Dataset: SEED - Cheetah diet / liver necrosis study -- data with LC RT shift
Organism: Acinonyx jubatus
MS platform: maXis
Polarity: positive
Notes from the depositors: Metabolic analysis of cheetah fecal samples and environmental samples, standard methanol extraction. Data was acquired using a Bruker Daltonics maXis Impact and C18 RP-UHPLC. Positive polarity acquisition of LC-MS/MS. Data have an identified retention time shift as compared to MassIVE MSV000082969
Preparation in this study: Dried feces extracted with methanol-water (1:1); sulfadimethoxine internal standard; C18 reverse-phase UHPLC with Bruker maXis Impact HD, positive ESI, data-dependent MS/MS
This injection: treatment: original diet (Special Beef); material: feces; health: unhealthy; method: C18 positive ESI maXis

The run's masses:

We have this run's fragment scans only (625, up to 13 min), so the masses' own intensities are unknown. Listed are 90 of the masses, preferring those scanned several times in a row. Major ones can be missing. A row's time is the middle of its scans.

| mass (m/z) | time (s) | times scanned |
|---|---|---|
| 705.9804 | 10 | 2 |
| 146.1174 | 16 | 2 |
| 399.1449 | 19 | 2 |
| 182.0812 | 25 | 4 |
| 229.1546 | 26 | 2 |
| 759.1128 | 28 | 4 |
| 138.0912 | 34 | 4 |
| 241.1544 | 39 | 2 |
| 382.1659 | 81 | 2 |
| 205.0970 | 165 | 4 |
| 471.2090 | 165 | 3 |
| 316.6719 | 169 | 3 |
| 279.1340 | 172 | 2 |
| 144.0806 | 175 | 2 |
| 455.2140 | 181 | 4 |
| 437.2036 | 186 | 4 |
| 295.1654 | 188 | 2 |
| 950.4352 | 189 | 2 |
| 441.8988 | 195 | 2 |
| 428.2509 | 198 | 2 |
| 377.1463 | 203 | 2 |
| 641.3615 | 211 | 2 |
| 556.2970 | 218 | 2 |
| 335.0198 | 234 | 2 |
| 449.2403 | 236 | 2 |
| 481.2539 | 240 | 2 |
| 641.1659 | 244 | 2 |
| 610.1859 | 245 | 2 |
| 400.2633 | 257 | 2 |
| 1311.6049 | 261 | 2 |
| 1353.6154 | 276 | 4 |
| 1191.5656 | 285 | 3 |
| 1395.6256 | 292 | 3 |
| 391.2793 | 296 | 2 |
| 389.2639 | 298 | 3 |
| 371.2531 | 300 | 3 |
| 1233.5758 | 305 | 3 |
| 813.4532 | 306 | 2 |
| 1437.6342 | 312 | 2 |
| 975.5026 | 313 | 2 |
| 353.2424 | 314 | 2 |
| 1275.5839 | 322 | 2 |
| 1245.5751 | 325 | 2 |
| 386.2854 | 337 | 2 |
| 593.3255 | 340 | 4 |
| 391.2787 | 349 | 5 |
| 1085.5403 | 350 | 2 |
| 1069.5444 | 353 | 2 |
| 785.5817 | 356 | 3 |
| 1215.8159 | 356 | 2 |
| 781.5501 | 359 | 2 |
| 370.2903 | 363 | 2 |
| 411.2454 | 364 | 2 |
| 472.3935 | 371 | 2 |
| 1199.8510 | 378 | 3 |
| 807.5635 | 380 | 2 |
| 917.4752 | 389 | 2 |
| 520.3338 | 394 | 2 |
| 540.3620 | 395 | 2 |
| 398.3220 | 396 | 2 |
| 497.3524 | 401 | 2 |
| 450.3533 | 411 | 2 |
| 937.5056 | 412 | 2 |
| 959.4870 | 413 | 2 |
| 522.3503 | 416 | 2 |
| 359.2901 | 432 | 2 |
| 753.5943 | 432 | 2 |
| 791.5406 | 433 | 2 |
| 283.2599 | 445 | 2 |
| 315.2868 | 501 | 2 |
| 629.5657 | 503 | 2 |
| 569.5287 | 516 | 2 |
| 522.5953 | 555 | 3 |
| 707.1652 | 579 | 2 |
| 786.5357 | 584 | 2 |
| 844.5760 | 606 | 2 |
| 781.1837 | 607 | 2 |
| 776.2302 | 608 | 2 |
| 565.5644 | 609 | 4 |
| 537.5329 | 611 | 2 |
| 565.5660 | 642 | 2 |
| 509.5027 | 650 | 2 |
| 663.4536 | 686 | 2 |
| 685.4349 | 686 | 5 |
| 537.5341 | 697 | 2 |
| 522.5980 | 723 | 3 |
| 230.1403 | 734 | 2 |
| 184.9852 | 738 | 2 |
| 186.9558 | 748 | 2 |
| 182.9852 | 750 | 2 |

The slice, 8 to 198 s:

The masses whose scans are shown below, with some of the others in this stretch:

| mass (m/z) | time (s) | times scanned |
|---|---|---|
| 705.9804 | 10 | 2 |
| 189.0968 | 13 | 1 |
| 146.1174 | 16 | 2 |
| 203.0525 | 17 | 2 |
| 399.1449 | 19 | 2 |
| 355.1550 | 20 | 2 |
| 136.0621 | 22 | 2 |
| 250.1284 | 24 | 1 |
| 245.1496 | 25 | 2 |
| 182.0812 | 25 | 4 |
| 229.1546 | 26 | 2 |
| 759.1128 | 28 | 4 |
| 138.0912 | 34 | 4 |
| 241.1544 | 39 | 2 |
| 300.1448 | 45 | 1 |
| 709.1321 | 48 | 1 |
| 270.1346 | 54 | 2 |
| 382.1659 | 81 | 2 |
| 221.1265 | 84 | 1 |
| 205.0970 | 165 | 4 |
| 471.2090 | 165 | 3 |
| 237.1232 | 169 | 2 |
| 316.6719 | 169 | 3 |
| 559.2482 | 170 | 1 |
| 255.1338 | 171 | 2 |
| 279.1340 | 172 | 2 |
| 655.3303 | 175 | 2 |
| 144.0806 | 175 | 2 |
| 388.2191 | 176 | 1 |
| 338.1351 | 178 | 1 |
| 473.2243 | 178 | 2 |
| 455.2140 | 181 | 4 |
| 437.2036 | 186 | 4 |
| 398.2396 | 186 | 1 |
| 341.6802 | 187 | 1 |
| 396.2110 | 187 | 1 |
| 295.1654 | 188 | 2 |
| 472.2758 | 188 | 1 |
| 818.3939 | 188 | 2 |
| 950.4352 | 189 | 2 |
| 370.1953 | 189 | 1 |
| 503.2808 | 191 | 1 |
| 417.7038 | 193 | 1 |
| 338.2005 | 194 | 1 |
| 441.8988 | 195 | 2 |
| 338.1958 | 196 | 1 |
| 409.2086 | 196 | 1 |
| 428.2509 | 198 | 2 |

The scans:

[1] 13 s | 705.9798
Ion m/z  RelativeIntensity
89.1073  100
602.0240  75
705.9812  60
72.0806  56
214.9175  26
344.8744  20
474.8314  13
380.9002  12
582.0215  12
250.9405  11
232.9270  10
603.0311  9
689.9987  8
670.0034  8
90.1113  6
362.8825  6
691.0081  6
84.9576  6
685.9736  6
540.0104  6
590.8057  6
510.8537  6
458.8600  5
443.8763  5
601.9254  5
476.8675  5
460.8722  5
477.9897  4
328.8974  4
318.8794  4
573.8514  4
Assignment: By mass alone: 89.1073 C4H13N2+, 72.0806 C4H10N+.

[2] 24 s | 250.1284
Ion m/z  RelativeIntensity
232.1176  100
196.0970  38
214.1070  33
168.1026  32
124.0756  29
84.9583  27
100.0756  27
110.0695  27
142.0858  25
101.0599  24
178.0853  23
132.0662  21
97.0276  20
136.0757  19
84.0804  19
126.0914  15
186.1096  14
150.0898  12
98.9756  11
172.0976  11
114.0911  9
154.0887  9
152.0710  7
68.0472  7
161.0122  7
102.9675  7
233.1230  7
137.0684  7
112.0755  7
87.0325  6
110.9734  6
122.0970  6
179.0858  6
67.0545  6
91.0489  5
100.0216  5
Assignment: Ion C10H20NO6+, likely [M+H]+ of C10H19NO6; structure open.
Fragment ions: 232.1176 C10H18NO5+ (loss of H2O); 214.1070 C10H16NO4+ (loss of 2 H2O); 196.0970 C10H14NO3+ (loss of 3 H2O); 186.1096 C9H16NO3+ (loss of CH2O2 + H2O); 178.0853 C10H12NO2+; 172.0976 C8H14NO3+ (loss of C2H6O3); 168.1026 C9H14NO2+; 152.0710 C8H10NO2+; 150.0898 C9H12NO+; 142.0858 C7H12NO2+; 136.0757 C8H10NO+; 132.0662 C5H10NO3+; 126.0914 C7H12NO+; 124.0756 C7H10NO+; 122.0970 C8H12N+; 114.0911 C6H12NO+; 101.0599 C5H9O2+; 100.0756 C5H10NO+; 97.0276 C5H5O2+; 84.0804 C5H10N+; 67.0545 C5H7+
Possible structures for C10H19NO6 [M+H]+ (probability): O=C(O)CCCCNCC(=O)C(O)C(O)CO (in silico) 0.06; O=C(O)CCCCNCC1(O)OCC(O)C1O 0.05; other 0.89

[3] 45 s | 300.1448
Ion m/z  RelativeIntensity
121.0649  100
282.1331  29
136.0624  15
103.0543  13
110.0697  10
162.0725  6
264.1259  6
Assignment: Ion C14H22NO6+, likely [M+H]+ of C14H21NO6; structure open.
Fragment ions: 282.1331 C14H20NO5+ (loss of H2O); 121.0649 C8H9O+; 103.0543 C8H7+
Possible structures for C14H21NO6 [M+H]+ (probability): Oc1ccc(CCNCC2(O)OCC(O)C(O)C2O)cc1 (in silico) 0.06; OCC1OC(O)(CNCCc2ccc(O)cc2)C(O)C1O (in silico) 0.05; other 0.89

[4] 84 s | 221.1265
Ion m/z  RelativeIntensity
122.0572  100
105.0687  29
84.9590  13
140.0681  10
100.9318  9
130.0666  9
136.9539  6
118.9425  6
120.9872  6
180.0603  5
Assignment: The ion is C10H18N2NaO2+.
Fragment ions: 140.0681 C5H11NNaO2+ (loss of C5H7N); 122.0572 C5H9NNaO+ (loss of C5H9NO)

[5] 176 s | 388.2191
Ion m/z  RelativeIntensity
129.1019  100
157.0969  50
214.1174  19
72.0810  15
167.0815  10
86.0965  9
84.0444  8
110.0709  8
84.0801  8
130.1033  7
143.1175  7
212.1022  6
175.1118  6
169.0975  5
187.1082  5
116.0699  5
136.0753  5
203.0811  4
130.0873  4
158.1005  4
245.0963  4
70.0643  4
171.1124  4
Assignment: Ion C16H30N5O6+, likely [M+H]+ of C16H29N5O6; structure open.
Fragment ions: 214.1174 C9H16N3O3+; 212.1022 C9H14N3O3+; 203.0811 C11H11N2O2+; 187.1082 C8H15N2O3+; 175.1118 C12H15O+; 171.1124 C8H15N2O2+; 169.0975 C8H13N2O2+; 167.0815 C8H11N2O2+; 157.0969 C7H13N2O2+; 143.1175 C7H15N2O+; 136.0753 C8H10NO+; 130.0873 C6H12NO2+; 129.1019 C6H13N2O+; 116.0699 C5H10NO2+; 110.0709 C5H8N3+; 86.0965 C5H12N+; 84.0801 C5H10N+; 84.0444 C4H6NO+; 72.0810 C4H10N+; 70.0643 C4H8N+

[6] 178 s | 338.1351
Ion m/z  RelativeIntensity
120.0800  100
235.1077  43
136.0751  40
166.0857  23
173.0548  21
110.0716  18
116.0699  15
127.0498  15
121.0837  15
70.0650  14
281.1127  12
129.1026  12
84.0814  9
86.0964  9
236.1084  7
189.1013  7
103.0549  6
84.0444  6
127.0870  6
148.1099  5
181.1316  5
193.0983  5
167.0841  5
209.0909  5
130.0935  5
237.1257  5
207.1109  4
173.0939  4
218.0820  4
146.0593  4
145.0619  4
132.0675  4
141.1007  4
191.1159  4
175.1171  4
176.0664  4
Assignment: Ion C15H20N3O6+, likely [M+H]+ of C15H19N3O6; structure open.
Fragment ions: 281.1127 C13H17N2O5+ (loss of C2H3NO); 235.1077 C12H15N2O3+; 218.0820 C12H12NO3+; 209.0909 C10H13N2O3+; 207.1109 C11H15N2O2+; 193.0983 C10H13N2O2+; 191.1159 C11H15N2O+; 189.1013 C11H13N2O+; 181.1316 C10H17N2O+; 176.0664 C5H10N3O4+; 173.0548 C6H9N2O4+; 167.0841 C13H11+; 166.0857 C9H12NO2+; 148.1099 C10H14N+; 146.0593 C9H8NO+; 145.0619 C5H9N2O3+; 141.1007 C7H13N2O+; 136.0751 C8H10NO+; 129.1026 C6H13N2O+; 127.0870 C6H11N2O+; 127.0498 C5H7N2O2+; 120.0800 C8H10N+; 116.0699 C5H10NO2+; 110.0716 C5H8N3+; 103.0549 C8H7+; 86.0964 C5H12N+; 84.0814 C5H10N+; 84.0444 C4H6NO+; 70.0650 C4H8N+
Possible structures for C15H19N3O6 [M+H]+ (probability): Gly-Asp-Phe, NCC(=O)NC(CC(=O)O)C(=O)NC(Cc1ccccc1)C(=O)O 0.18; other 0.82

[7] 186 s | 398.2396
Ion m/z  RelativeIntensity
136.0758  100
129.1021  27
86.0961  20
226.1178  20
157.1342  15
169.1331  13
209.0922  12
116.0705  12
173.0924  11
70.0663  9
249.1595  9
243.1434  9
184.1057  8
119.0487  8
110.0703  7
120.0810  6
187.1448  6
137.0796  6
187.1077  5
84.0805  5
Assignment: By mass alone: 116.0705 C5H10NO2+, 86.0961 C5H12N+, 84.0805 C5H10N+, 70.0663 C4H8N+.

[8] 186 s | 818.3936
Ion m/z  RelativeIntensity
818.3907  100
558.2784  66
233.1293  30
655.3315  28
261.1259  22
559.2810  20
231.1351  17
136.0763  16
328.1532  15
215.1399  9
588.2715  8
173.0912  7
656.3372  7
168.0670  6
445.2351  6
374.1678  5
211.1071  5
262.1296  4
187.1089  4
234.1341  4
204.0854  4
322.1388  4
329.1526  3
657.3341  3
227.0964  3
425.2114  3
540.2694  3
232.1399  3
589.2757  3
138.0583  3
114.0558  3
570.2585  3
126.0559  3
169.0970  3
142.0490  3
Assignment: Best ion formula, uncertain: C38H56N7O13+.
Fragment ions: 818.3907 precursor; 261.1259 C19H17O+; 227.0964 C5H15N4O6+; 211.1071 C10H15N2O3+; 173.0912 C7H13N2O3+; 169.0970 C8H13N2O2+; 142.0490 C6H8NO3+; 136.0763 C8H10NO+; 126.0559 C6H8NO2+; 114.0558 C5H8NO2+

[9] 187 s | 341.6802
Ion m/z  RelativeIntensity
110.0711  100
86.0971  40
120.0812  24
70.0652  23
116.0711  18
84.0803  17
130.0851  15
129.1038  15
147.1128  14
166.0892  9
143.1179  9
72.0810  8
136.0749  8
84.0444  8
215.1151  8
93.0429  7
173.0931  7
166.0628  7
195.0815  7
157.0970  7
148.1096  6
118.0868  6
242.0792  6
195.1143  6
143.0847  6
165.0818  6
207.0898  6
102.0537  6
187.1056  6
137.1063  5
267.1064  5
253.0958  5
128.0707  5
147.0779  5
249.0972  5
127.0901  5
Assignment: By mass alone: 118.0868 C5H12NO2+, 116.0711 C5H10NO2+, 102.0537 C4H8NO2+, 86.0971 C5H12N+, 84.0803 C5H10N+, 72.0810 C4H10N+, 70.0652 C4H8N+.

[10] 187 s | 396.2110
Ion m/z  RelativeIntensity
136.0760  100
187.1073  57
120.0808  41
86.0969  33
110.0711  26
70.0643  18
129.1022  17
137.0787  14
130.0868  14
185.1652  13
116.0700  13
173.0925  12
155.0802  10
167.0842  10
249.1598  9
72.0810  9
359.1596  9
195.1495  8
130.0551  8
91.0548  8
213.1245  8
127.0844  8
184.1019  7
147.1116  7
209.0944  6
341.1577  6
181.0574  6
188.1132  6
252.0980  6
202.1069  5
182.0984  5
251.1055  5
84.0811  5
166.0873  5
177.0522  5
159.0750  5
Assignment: Best ion formula, uncertain: C19H30N3O6+. Another ion of the same compound would help confirm this.
Fragment ions: 251.1055 C17H15O2+; 249.1598 C14H21N2O2+; 209.0944 C15H13O+; 202.1069 C9H16NO4+; 195.1495 C11H19N2O+; 187.1073 C8H15N2O3+; 185.1652 C10H21N2O+; 173.0925 C7H13N2O3+; 167.0842 C13H11+; 166.0873 C9H12NO2+; 159.0750 C6H11N2O3+; 155.0802 C7H11N2O2+; 147.1116 C6H15N2O2+; 136.0760 C8H10NO+; 130.0868 C6H12NO2+; 129.1022 C6H13N2O+; 127.0844 C6H11N2O+; 120.0808 C8H10N+; 116.0700 C5H10NO2+; 110.0711 C5H8N3+; 91.0548 C7H7+; 86.0969 C5H12N+; 84.0811 C5H10N+; 72.0810 C4H10N+; 70.0643 C4H8N+

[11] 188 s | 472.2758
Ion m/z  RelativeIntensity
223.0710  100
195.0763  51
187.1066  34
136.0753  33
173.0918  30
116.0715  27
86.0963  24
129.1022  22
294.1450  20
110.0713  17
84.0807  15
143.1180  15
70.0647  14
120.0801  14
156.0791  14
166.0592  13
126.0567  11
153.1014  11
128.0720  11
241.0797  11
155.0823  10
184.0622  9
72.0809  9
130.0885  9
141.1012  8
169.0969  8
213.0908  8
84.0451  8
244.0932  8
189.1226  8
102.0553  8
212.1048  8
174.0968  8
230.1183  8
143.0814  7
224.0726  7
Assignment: Ion C21H38N5O7+, likely [M+H]+ of C21H37N5O7; structure open. Likely class: Polypeptides. A better scan would help confirm this.
Fragment ions: 230.1183 C14H16NO2+; 223.0710 C10H11N2O4+; 213.0908 C14H13O2+; 195.0763 C9H11N2O3+; 189.1226 C8H17N2O3+; 187.1066 C8H15N2O3+; 184.0622 C9H6N5+; 173.0918 C7H13N2O3+; 169.0969 C8H13N2O2+; 166.0592 C7H8N3O2+; 156.0791 C11H10N+; 155.0823 C7H11N2O2+; 153.1014 C8H13N2O+; 143.1180 C7H15N2O+; 143.0814 C6H11N2O2+; 141.1012 C7H13N2O+; 136.0753 C8H10NO+; 129.1022 C6H13N2O+; 128.0720 C6H10NO2+; 120.0801 C8H10N+; 116.0715 C5H10NO2+; 110.0713 C5H8N3+; 102.0553 C4H8NO2+; 86.0963 C5H12N+; 84.0807 C5H10N+; 84.0451 C4H6NO+; 72.0809 C4H10N+; 70.0647 C4H8N+

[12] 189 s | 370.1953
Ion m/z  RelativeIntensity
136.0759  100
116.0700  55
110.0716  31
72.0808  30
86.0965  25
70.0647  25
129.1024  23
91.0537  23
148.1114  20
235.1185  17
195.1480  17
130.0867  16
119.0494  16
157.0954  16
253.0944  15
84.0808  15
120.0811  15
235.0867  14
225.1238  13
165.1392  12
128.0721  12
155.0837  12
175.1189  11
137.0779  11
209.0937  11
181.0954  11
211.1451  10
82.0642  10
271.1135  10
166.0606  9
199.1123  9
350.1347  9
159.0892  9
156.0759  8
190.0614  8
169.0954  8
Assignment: Ranked ion formulas (unconfirmed): C17H28N3O6+, score 0.12. By mass alone: 165.1392 C10H17N2+, 116.0700 C5H10NO2+, 86.0965 C5H12N+, 84.0808 C5H10N+, 72.0808 C4H10N+, 70.0647 C4H8N+.

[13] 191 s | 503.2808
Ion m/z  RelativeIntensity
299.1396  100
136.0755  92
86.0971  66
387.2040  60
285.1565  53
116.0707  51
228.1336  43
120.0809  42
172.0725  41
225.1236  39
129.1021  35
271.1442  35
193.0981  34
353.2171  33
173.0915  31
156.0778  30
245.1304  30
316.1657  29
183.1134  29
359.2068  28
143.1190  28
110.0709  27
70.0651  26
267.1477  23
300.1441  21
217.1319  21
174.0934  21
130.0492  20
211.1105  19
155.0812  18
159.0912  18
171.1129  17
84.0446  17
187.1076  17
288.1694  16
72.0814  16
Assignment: By mass alone: 143.1190 C7H15N2O+, 116.0707 C5H10NO2+, 86.0971 C5H12N+, 84.0446 C4H6NO+, 72.0814 C4H10N+, 70.0651 C4H8N+.

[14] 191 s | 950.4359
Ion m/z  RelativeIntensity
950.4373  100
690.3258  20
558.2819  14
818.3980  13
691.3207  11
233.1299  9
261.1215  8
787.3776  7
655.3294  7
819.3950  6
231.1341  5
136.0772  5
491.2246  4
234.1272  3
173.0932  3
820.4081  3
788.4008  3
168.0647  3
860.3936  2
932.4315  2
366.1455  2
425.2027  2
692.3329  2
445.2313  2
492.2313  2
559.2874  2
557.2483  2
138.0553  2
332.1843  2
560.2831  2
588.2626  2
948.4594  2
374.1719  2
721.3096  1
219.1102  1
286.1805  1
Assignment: Mass differences fit H2O to 932.4315, C5H8O4 to 818.3980.

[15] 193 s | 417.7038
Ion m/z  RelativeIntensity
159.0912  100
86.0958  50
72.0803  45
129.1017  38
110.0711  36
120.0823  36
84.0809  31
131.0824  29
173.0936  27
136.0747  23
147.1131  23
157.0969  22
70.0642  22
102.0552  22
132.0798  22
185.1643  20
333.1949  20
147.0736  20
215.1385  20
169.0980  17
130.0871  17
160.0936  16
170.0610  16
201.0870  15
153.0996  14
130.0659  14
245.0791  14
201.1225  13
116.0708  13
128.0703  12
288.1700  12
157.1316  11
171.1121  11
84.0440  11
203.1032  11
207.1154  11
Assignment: By mass alone: 116.0708 C5H10NO2+, 102.0552 C4H8NO2+, 86.0958 C5H12N+, 84.0809 C5H10N+, 72.0803 C4H10N+, 70.0642 C4H8N+.

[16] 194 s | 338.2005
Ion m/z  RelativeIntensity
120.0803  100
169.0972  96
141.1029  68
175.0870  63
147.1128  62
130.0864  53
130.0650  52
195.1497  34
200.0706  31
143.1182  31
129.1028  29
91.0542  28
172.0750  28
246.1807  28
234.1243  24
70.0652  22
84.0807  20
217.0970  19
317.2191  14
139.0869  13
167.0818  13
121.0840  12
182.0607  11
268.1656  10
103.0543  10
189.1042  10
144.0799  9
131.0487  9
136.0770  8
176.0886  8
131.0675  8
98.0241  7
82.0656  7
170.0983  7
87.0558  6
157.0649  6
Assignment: By mass alone: 98.0241 C4H4NO2+, 87.0558 C3H7N2O+, 84.0807 C5H10N+, 82.0656 C5H8N+, 70.0652 C4H8N+.

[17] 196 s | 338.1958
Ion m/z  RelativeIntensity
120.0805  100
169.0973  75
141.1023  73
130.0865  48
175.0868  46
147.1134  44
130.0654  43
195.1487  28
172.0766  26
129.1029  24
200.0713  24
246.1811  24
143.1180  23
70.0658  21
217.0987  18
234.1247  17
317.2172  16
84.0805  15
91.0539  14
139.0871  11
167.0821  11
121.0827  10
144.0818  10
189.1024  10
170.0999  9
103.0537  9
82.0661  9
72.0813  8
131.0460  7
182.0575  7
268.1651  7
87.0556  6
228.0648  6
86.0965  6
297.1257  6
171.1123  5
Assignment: By mass alone: 87.0556 C3H7N2O+, 86.0965 C5H12N+, 84.0805 C5H10N+, 82.0661 C5H8N+, 72.0813 C4H10N+, 70.0658 C4H8N+.

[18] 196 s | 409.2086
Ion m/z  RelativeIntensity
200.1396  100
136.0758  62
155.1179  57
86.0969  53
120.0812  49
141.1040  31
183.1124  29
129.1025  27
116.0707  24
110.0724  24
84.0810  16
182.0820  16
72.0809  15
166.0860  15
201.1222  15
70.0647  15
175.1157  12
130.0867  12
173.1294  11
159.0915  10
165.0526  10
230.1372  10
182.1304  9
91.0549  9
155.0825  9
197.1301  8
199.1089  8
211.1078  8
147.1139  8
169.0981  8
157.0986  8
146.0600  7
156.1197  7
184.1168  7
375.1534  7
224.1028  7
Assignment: Tentatively Asn-Leu-Tyr, CC(C)CC(NC(=O)C(N)CC(N)=O)C(=O)NC(Cc1ccc(O)cc1)C(=O)O or a related isomer (C19H28N4O6, [M+H]+).
Fragment ions: 230.1372 C11H20NO4+; 224.1028 C10H14N3O3+; 211.1078 C10H15N2O3+; 201.1222 C9H17N2O3+; 200.1396 C9H18N3O2+; 183.1124 C9H15N2O2+; 182.0820 C9H12NO3+; 173.1294 C8H17N2O2+; 169.0981 C8H13N2O2+; 166.0860 C9H12NO2+; 159.0915 C10H11N2+; 155.1179 C8H15N2O+; 155.0825 C7H11N2O2+; 147.1139 C6H15N2O2+; 146.0600 C9H8NO+; 136.0758 C8H10NO+; 130.0867 C6H12NO2+; 129.1025 C6H13N2O+; 120.0812 C8H10N+; 116.0707 C5H10NO2+; 91.0549 C7H7+; 86.0969 C5H12N+; 84.0810 C5H10N+; 72.0809 C4H10N+; 70.0647 C4H8N+
Possible structures for C19H28N4O6 [M+H]+ (probability): Asn-Leu-Tyr, CC(C)CC(NC(=O)C(N)CC(N)=O)C(=O)NC(Cc1ccc(O)cc1)C(=O)O 0.15; Asn-Ile-Tyr, CCC(C)C(NC(=O)C(N)CC(N)=O)C(=O)NC(Cc1ccc(O)cc1)C(=O)O 0.07; other 0.78

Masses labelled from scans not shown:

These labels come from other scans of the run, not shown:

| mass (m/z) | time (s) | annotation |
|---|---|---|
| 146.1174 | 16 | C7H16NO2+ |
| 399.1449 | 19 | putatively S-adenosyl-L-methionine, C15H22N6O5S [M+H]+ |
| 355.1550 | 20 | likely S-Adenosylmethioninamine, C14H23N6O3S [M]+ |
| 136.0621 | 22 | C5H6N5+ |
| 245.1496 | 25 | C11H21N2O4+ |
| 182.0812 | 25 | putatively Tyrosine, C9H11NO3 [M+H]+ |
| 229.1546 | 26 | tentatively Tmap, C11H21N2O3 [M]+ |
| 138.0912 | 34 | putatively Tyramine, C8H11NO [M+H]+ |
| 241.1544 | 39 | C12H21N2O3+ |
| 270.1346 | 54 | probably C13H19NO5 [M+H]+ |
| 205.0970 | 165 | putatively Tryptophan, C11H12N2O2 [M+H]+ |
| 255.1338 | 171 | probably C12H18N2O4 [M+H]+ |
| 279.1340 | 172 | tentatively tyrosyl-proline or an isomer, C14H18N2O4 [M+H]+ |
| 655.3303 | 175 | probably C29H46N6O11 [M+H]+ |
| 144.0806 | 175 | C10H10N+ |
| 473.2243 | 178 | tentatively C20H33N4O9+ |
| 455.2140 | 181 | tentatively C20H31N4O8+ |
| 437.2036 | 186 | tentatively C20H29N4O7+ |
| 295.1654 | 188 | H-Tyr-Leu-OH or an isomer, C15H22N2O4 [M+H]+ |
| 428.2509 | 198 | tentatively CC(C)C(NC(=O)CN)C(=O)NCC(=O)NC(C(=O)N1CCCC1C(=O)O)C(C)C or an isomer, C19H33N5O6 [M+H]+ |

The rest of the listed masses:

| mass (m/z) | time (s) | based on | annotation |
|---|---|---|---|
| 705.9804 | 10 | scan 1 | unknown |
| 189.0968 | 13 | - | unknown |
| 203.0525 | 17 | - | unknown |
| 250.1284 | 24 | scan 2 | probably C10H19NO6 [M+H]+ |
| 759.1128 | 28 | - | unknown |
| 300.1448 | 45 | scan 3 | probably C14H21NO6 [M+H]+ |
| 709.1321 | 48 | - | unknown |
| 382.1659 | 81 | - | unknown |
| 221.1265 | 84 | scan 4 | C10H18N2NaO2+ |
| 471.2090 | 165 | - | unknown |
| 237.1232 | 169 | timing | probably [M+H-H2O]+ of the molecule that gives 255.1338 (C12H18N2O4) |
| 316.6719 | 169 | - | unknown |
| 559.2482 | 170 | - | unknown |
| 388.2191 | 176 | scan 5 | probably C16H29N5O6 [M+H]+ |
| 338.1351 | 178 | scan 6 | probably C15H19N3O6 [M+H]+ |
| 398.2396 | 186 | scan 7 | unknown |
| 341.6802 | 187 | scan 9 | unknown |
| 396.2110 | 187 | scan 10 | tentatively C19H30N3O6+ |
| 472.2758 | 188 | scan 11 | probably C21H37N5O7 [M+H]+ |
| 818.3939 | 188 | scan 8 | tentatively C38H56N7O13+ |
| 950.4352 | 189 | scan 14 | unknown |
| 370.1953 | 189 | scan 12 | unknown |
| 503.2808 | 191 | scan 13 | unknown |
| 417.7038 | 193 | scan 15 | unknown |
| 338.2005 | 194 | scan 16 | unknown |
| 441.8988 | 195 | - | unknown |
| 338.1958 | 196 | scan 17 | unknown |
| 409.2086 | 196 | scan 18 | tentatively Asn-Leu-Tyr or an isomer, C19H28N4O6 [M+H]+ |

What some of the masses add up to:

- At 171 s, 2 masses probably come from one molecule, C12H18N2O4: 255.1338 [M+H]+ and 237.1232 [M+H-H2O]+.